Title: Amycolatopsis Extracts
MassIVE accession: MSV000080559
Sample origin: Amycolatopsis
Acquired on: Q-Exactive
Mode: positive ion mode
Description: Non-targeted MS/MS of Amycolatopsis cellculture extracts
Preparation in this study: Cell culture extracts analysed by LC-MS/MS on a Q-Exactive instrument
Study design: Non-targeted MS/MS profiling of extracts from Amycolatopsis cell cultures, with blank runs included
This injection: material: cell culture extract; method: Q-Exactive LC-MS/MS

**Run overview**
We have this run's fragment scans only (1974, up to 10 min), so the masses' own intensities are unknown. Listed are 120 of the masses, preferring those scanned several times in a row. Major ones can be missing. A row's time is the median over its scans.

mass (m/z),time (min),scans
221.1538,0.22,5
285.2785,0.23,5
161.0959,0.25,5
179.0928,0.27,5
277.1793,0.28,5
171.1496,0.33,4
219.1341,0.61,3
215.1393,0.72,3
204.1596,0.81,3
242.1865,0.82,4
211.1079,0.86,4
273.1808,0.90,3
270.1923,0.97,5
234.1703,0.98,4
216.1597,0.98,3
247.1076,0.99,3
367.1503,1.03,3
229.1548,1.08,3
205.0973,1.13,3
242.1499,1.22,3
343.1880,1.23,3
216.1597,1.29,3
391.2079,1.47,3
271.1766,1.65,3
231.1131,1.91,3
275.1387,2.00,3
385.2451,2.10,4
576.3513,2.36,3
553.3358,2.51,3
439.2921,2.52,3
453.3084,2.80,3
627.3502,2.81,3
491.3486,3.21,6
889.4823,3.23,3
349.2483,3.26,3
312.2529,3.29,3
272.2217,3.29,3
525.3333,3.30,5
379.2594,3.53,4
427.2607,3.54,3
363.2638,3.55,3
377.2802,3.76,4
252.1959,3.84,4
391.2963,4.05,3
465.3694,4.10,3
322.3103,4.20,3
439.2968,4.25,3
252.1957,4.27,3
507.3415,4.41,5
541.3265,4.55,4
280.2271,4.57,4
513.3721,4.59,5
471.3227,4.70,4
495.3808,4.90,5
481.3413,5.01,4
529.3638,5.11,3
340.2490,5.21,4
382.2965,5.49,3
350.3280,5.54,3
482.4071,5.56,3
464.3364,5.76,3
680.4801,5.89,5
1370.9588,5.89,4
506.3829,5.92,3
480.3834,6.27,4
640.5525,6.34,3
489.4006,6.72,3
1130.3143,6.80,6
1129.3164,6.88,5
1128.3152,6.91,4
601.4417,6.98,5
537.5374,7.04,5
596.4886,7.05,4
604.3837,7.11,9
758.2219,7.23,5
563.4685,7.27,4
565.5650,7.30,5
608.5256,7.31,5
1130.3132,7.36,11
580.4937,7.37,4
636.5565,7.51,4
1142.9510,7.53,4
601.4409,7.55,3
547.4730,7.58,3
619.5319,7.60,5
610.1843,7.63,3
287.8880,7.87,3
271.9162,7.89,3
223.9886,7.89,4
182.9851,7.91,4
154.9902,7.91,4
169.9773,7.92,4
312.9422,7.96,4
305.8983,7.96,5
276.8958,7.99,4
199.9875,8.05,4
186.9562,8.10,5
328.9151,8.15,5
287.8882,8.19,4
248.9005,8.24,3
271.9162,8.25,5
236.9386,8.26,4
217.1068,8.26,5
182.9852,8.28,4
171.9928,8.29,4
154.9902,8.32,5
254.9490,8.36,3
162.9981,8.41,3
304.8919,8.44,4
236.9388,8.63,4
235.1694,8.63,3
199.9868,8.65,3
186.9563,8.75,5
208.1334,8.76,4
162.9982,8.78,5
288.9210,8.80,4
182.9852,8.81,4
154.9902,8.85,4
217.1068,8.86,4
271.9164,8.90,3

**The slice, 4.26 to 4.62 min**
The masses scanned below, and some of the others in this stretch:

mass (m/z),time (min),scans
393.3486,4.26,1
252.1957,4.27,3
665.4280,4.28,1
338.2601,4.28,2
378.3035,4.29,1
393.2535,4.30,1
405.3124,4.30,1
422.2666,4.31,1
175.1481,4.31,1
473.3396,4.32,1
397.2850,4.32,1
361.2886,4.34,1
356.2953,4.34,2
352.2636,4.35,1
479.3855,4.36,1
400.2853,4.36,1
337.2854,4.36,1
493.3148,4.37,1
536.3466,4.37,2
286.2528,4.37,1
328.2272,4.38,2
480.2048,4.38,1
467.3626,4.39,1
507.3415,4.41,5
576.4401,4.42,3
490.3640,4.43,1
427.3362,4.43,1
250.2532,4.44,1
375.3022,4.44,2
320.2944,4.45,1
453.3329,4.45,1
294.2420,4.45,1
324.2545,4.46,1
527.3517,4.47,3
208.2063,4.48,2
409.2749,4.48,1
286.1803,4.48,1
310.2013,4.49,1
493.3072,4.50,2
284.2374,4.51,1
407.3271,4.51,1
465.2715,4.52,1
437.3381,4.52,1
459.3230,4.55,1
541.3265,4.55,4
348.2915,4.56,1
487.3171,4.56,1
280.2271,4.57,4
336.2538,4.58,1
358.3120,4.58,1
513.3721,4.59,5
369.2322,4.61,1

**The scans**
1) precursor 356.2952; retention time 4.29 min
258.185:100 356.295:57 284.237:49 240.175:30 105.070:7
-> Composition C24H38NO+; not identified further.
Peak formulas, by exact mass: 356.295 precursor; 284.237 C20H30N+ (loss of C4H8O); 258.185 C17H24NO+ (loss of C7H14); 240.175 C17H22N+ (loss of C7H16O); 105.070 C8H9+

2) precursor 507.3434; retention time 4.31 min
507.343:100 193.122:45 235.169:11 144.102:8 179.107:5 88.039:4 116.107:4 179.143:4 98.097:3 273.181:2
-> Ion formula probably C28H47N2O6+.
Peak formulas, by exact mass: 507.343 precursor; 273.181 C13H25N2O4+; 235.169 C15H23O2+; 193.122 C12H17O2+; 179.143 C12H19O+; 179.107 C11H15O2+; 144.102 C7H14NO2+; 116.107 C6H14NO+; 98.097 C6H12N+; 88.039 C3H6NO2+

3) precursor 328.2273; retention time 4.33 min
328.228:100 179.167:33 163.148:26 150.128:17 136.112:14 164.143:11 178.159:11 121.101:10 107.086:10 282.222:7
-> Composition C21H30NO2+; not identified further.
Peak formulas, by exact mass: 328.228 precursor; 282.222 C20H28N+ (loss of CH2O2); 178.159 C12H20N+ (loss of C9H10O2); 164.143 C11H18N+ (loss of C10H12O2); 163.148 C12H19+ (loss of C9H11NO2); 150.128 C10H16N+ (loss of C11H14O2); 136.112 C9H14N+ (loss of C12H16O2); 121.101 C9H13+; 107.086 C8H11+

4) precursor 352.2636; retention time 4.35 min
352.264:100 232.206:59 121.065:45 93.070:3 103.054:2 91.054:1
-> Composition C24H34NO+; not identified further.
Peak formulas, by exact mass: 352.264 precursor; 232.206 C16H26N+ (loss of C8H8O); 121.065 C8H9O+; 93.070 C7H9+

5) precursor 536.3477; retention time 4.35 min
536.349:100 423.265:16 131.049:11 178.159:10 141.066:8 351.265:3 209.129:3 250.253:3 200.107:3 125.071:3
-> Small ions: 141.066 C6H9N2O2+. Candidate ion formulas, none certain: C32H46N3O4+ 0.38. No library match.

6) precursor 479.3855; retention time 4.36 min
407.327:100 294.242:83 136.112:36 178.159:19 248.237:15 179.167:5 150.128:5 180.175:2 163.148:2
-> Ion formula probably C28H51N2O4+.
Structure candidates for C28H50N2O4 [M+H]+, most likely first: CC1(C)CC(C(=O)OCC2CCC(COC(=O)C3CC(C)(C)NC(C)(C)C3)CC2)CC(C)(C)N1 35%; CN1C(C)(C)CC(C(=O)OCC2CCC(COC(=O)C3CC(C)(C)N(C)C3(C)C)CC2)C1(C)C 4%; something else 61%
Peak formulas, by exact mass: 407.327 C24H43N2O3+ (loss of C4H8O); 294.242 C18H32NO2+ (loss of C10H19NO2); 248.237 C17H30N+; 178.159 C12H20N+; 150.128 C10H16N+; 136.112 C9H14N+

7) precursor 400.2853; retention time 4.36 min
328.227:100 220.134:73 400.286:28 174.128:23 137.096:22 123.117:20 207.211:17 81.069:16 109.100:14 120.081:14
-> Composition C25H38NO3+; not identified further.
Peak formulas, by exact mass: 400.286 precursor; 328.227 C21H30NO2+ (loss of C4H8O); 220.134 C13H18NO2+ (loss of C12H20O); 207.211 C15H27+ (loss of C10H11NO3); 174.128 C12H16N+; 137.096 C9H13O+; 123.117 C9H15+; 120.081 C8H10N+

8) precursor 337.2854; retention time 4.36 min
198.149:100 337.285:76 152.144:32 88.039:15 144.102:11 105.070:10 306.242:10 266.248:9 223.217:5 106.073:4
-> Likely formula C20H36N2O2 ([M+H]+, ion C20H37N2O2+).
Peak formulas, by exact mass: 337.285 precursor; 306.242 C19H32NO2+ (loss of CH5N); 266.248 C17H32NO+ (loss of C3H5NO); 223.217 C14H27N2+ (loss of C6H10O2); 198.149 C11H20NO2+ (loss of C9H17N); 152.144 C10H18N+ (loss of C10H19NO2); 144.102 C7H14NO2+ (loss of C13H23N); 105.070 C8H9+; 88.039 C3H6NO2+

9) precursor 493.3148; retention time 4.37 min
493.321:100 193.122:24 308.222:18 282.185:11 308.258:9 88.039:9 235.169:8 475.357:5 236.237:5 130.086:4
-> Small ions: 130.086 C6H12NO2+, 88.039 C3H6NO2+. No confident formula. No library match.

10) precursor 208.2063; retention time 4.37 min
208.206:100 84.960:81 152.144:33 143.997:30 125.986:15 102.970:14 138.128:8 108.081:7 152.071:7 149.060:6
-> Composition C14H26N+; not identified further. May be an in-source fragment.

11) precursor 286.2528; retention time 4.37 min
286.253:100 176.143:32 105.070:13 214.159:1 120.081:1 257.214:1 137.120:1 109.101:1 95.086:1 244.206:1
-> Composition C20H32N+; not identified further.
Peak formulas, by exact mass: 286.253 precursor; 176.143 C12H18N+ (loss of C8H14); 105.070 C8H9+ (loss of C12H23N)

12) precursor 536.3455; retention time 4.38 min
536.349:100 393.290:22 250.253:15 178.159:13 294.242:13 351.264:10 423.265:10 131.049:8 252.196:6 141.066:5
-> Small ions: 141.066 C6H9N2O2+. No confident formula. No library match.

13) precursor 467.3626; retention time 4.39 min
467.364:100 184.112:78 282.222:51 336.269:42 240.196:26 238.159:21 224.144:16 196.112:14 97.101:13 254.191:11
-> Ion formula probably C30H47N2O2+.
Peak formulas, by exact mass: 467.364 precursor; 336.269 C24H34N+ (loss of C6H13NO2); 282.222 C20H28N+ (loss of C10H19NO2); 254.191 C18H24N+; 240.196 C14H26NO2+; 238.159 C17H20N+; 224.144 C16H18N+; 196.112 C14H14N+; 184.112 C13H14N+; 97.101 C7H13+

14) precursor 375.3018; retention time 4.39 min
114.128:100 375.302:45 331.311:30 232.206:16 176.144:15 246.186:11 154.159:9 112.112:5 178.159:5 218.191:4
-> Precursor loses CO2 to 331.311. Small ions: 154.159 C10H20N+, 114.128 C7H16N+, 112.112 C7H14N+. Candidate ion formulas, none certain: C23H39N2O2+ 0.37. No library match.

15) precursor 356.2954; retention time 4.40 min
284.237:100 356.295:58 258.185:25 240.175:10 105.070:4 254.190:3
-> Composition C24H38NO+; not identified further.
Peak formulas, by exact mass: 356.295 precursor; 284.237 C20H30N+ (loss of C4H8O); 258.185 C17H24NO+ (loss of C7H14); 240.175 C17H22N+ (loss of C7H16O)

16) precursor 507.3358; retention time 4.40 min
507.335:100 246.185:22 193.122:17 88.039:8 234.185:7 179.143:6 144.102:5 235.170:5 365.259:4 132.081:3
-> Small ions: 132.081 C9H10N+, 88.039 C3H6NO2+. No confident formula. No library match.

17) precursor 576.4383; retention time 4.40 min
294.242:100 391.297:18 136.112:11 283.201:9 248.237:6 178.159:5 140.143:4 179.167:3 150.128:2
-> Small ions: 136.112 C9H14N+. Candidate ion formulas, none certain: C33H58N3O5+ 0.21. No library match.

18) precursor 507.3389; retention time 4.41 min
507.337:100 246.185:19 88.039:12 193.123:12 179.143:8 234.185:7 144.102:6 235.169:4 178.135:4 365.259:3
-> Small ions: 144.102 C7H14NO2+, 88.039 C3H6NO2+. No confident formula. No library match.

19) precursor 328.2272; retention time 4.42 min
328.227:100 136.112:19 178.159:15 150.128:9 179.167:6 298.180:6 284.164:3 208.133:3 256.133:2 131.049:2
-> Likely formula C21H29NO2 ([M+H]+, ion C21H30NO2+).
Peak formulas, by exact mass: 328.227 precursor; 298.180 C19H24NO2+ (loss of C2H6); 284.164 C18H22NO2+ (loss of C3H8); 256.133 C16H18NO2+ (loss of C5H12); 208.133 C12H18NO2+ (loss of C9H12); 178.159 C12H20N+ (loss of C9H10O2); 150.128 C10H16N+ (loss of C11H14O2); 136.112 C9H14N+ (loss of C12H16O2); 131.049 C9H7O+ (loss of C12H23NO)

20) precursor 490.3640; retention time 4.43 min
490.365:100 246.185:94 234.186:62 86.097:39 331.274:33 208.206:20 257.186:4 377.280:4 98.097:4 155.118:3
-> Small ions: 86.097 C5H12N+. Possible markers: 86.097 (leucine or isoleucine immonium). Candidate ion formulas, none certain: C28H48N3O4+ 0.38. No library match.

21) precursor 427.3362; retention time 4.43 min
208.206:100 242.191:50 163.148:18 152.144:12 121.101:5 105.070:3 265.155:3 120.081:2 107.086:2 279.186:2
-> Small ions: 163.148 C12H19+, 152.144 C10H18N+. No confident formula. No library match.

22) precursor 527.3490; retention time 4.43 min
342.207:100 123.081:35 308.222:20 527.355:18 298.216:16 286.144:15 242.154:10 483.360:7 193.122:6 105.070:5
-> Candidate ion formulas, none certain: C31H47N2O5+ 0.67. Top candidate: [M+H]+ of C31H46N2O5. Assuming C31H47N2O5+: fragment formulas: 483.360 C30H47N2O3+, 342.207 C21H28NO3+, 308.222 C18H30NO3+, 298.216 C20H28NO+, 286.144 C17H20NO3+, 242.154 C16H20NO+, 193.122 C12H17O2+, 123.081 C8H11O+, 105.070 C8H9+. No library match.

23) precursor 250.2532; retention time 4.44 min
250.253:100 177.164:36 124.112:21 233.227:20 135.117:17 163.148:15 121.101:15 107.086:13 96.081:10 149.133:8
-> Composition C17H32N+; not identified further.
Peak formulas, by exact mass: 250.253 precursor; 233.227 C17H29+ (loss of NH3); 177.164 C13H21+ (loss of C4H11N); 163.148 C12H19+ (loss of C5H13N); 149.133 C11H17+ (loss of C6H15N); 135.117 C10H15+ (loss of C7H17N); 124.112 C8H14N+ (loss of C9H18); 121.101 C9H13+ (loss of C8H19N); 107.086 C8H11+ (loss of C9H21N); 96.081 C6H10N+ (loss of C11H22)

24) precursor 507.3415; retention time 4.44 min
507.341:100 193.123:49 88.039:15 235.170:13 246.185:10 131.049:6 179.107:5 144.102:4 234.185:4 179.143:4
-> Ion formula probably C28H47N2O6+.
Peak formulas, by exact mass: 507.341 precursor; 246.185 C16H24NO+; 235.170 C15H23O2+; 234.185 C15H24NO+; 193.123 C12H17O2+; 179.143 C12H19O+; 179.107 C11H15O2+; 144.102 C7H14NO2+; 131.049 C9H7O+; 88.039 C3H6NO2+

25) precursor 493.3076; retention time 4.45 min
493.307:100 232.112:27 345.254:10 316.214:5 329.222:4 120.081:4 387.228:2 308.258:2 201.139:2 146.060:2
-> Small ions: 120.081 C8H10N+. Candidate ion formulas, none certain: C30H41N2O4+ 0.10. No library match.

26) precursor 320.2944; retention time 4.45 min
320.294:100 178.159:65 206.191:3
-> Composition C21H38NO+; not identified further.
Peak formulas, by exact mass: 320.294 precursor; 206.191 C14H24N+ (loss of C7H14O); 178.159 C12H20N+ (loss of C9H18O)

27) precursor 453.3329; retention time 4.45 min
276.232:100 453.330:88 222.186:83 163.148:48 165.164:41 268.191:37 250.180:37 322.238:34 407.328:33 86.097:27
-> Likely formula C25H44N2O5 ([M+H]+, ion C25H45N2O5+).
Peak formulas, by exact mass: 453.330 precursor; 407.328 C24H43N2O3+ (loss of CH2O2); 322.238 C19H32NO3+ (loss of C6H13NO2); 276.232 C18H30NO+ (loss of C7H15NO4); 268.191 C15H26NO3+ (loss of C10H19NO2); 250.180 C15H24NO2+; 222.186 C14H24NO+; 165.164 C12H21+; 163.148 C12H19+; 86.097 C5H12N+

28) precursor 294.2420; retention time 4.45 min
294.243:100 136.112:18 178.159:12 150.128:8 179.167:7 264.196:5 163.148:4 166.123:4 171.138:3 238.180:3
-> Likely formula C18H31NO2 ([M+H]+, ion C18H32NO2+).
Peak formulas, by exact mass: 294.243 precursor; 264.196 C16H26NO2+ (loss of C2H6); 238.180 C14H24NO2+ (loss of C4H8); 178.159 C12H20N+ (loss of C6H12O2); 171.138 C10H19O2+ (loss of C8H13N); 166.123 C10H16NO+ (loss of C8H16O); 163.148 C12H19+ (loss of C6H13NO2); 150.128 C10H16N+ (loss of C8H16O2); 136.112 C9H14N+ (loss of C9H18O2)

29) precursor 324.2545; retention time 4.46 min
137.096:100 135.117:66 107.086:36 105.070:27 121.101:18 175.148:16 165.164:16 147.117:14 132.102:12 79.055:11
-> Likely formula C19H33NO3 ([M+H]+, ion C19H34NO3+).
Peak formulas, by exact mass: 175.148 C13H19+ (loss of C6H15NO3); 165.164 C12H21+ (loss of C7H13NO3); 147.117 C11H15+ (loss of C8H19NO3); 137.096 C9H13O+ (loss of C10H21NO2); 135.117 C10H15+ (loss of C9H19NO3); 132.102 C6H14NO2+ (loss of C13H20O); 121.101 C9H13+; 107.086 C8H11+; 105.070 C8H9+; 79.055 C6H7+

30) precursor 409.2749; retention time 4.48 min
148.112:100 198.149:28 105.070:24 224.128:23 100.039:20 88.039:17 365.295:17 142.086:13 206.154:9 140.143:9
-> Small ions: 148.112 C10H14N+, 142.086 C7H12NO2+, 140.143 C9H18N+, 105.070 C8H9+, 100.039 C4H6NO2+, 88.039 C3H6NO2+. No confident formula. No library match.

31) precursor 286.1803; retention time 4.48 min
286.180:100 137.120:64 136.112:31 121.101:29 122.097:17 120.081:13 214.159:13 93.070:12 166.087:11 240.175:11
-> Likely formula C18H23NO2 ([M+H]+, ion C18H24NO2+). Likely class: Carboxylic acids and derivatives.
Peak formulas, by exact mass: 286.180 precursor; 240.175 C17H22N+ (loss of CH2O2); 214.159 C15H20N+ (loss of C3H4O2); 166.087 C9H12NO2+ (loss of C9H12); 136.112 C9H14N+ (loss of C9H10O2); 122.097 C8H12N+ (loss of C10H12O2); 121.101 C9H13+ (loss of C9H11NO2); 120.081 C8H10N+ (loss of C10H14O2); 93.070 C7H9+ (loss of C11H15NO2)

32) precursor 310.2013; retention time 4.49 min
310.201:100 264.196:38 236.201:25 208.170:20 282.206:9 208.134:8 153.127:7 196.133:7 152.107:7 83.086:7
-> Composition C17H28NO4+; not identified further.
Peak formulas, by exact mass: 310.201 precursor; 282.206 C16H28NO3+ (loss of CO); 264.196 C16H26NO2+ (loss of CH2O2); 236.201 C15H26NO+ (loss of C2H2O3); 208.170 C13H22NO+ (loss of C4H6O3); 208.134 C12H18NO2+ (loss of C5H10O2); 196.133 C11H18NO2+ (loss of C6H10O2); 153.127 C10H17O+ (loss of C7H11NO3); 152.107 C9H14NO+ (loss of C8H14O3); 83.086 C6H11+

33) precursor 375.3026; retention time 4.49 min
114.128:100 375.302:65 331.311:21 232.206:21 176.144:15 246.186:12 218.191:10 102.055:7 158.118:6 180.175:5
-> Candidate ion formulas, none certain: C23H39N2O2+ 0.72. Top candidate: [M+H]+ of C23H38N2O2. Assuming C23H39N2O2+: assigned product ions: 331.311 C22H39N2+, 246.186 C16H24NO+, 232.206 C16H26N+, 218.191 C15H24N+, 180.175 C12H22N+, 176.144 C12H18N+, 158.118 C8H16NO2+, 114.128 C7H16N+, 102.055 C4H8NO2+. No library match.

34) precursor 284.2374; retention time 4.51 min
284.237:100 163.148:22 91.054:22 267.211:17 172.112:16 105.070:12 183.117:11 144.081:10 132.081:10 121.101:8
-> Ion formula probably C20H30N+.
Peak formulas, by exact mass: 284.237 precursor; 267.211 C20H27+ (loss of NH3); 183.117 C14H15+ (loss of C6H15N); 172.112 C12H14N+ (loss of C8H16); 163.148 C12H19+ (loss of C8H11N); 144.081 C10H10N+ (loss of C10H20); 132.081 C9H10N+ (loss of C11H20); 121.101 C9H13+ (loss of C11H17N); 105.070 C8H9+ (loss of C12H21N); 91.054 C7H7+ (loss of C13H23N)

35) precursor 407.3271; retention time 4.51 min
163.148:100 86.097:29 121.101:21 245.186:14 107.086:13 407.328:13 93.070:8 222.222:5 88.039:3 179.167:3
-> Composition C24H43N2O3+; not identified further.
Peak formulas, by exact mass: 407.328 precursor; 245.186 C12H25N2O3+ (loss of C12H18); 222.222 C15H28N+ (loss of C9H15NO3); 163.148 C12H19+; 121.101 C9H13+; 107.086 C8H11+; 93.070 C7H9+; 86.097 C5H12N+

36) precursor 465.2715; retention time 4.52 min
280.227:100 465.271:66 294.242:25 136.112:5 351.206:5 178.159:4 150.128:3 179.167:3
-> Small ions: 136.112 C9H14N+. Candidate ion formulas, none certain: C23H37N4O6+ 0.21. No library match.

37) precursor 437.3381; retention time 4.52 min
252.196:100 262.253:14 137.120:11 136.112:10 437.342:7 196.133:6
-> Candidate ion formulas, none certain: C25H45N2O4+ 0.86. Top candidate: [M+H]+ of C25H44N2O4. Assuming C25H45N2O4+: assigned ions: 262.253 C18H32N+, 252.196 C15H26NO2+, 196.133 C11H18NO2+, 136.112 C9H14N+. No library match.

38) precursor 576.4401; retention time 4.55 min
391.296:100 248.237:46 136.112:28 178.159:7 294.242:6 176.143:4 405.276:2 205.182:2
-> Small ions: 136.112 C9H14N+. Candidate ion formulas, none certain: C31H63NO6P+ 0.46. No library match.

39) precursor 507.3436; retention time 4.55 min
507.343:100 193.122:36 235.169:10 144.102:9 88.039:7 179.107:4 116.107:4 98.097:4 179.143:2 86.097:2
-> Ion formula probably C28H47N2O6+.
Peak formulas, by exact mass: 507.343 precursor; 235.169 C15H23O2+; 193.122 C12H17O2+; 179.143 C12H19O+; 179.107 C11H15O2+; 144.102 C7H14NO2+; 116.107 C6H14NO+; 98.097 C6H12N+; 88.039 C3H6NO2+; 86.097 C5H12N+

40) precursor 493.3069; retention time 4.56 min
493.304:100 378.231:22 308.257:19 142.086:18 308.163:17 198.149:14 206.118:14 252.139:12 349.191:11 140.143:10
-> Candidate ion formulas, none certain: C30H41N2O4+ 0.83. Top candidate: [M+H]+ of C30H40N2O4. Assuming C30H41N2O4+: fragment formulas: 349.191 C22H25N2O2+, 308.257 C19H34NO2+, 252.139 C17H18NO+, 206.118 C12H16NO2+, 198.149 C11H20NO2+, 142.086 C7H12NO2+, 140.143 C9H18N+. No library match.

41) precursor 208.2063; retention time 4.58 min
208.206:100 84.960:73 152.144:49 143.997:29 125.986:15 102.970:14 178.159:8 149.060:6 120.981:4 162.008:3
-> Precursor loses C4H8 to 152.144. Small ions: 152.144 C10H18N+. No confident formula. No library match.

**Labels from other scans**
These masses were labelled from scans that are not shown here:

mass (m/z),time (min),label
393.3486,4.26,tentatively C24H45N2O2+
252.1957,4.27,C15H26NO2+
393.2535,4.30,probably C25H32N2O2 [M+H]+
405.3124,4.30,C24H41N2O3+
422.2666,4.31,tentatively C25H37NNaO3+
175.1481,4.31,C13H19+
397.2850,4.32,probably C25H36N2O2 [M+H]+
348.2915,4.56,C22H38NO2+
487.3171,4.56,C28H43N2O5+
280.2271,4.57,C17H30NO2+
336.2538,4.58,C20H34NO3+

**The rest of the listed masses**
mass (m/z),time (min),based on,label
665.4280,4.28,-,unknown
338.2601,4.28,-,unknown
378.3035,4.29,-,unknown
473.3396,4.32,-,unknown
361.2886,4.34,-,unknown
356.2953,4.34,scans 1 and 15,C24H38NO+
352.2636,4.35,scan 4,C24H34NO+
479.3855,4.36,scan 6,tentatively C28H51N2O4+
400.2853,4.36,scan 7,C25H38NO3+
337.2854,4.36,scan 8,probably C20H36N2O2 [M+H]+
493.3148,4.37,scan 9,unknown
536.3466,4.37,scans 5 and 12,unknown
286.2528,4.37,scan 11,C20H32N+
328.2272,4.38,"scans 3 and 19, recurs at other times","probably C21H29NO2 [M+H]+ (perhaps background, or a peak's tail)"
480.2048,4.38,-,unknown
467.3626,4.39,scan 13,tentatively C30H47N2O2+
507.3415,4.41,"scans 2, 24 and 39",tentatively C28H47N2O6+
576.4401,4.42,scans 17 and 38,unknown
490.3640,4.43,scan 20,unknown
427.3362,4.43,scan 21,unknown
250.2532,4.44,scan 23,C17H32N+
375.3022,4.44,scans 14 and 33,unknown
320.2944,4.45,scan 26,C21H38NO+
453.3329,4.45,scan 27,probably C25H44N2O5 [M+H]+
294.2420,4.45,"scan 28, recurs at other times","probably C18H31NO2 [M+H]+ (perhaps background, or a peak's tail)"
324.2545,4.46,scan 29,probably C19H33NO3 [M+H]+
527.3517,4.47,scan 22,unknown
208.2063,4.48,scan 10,probably C14H26N+
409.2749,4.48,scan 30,unknown
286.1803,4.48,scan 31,probably C18H23NO2 [M+H]+
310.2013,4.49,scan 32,C17H28NO4+
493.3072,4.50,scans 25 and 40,unknown
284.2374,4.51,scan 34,tentatively C20H30N+
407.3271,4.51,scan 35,C24H43N2O3+
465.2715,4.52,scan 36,unknown
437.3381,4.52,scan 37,unknown
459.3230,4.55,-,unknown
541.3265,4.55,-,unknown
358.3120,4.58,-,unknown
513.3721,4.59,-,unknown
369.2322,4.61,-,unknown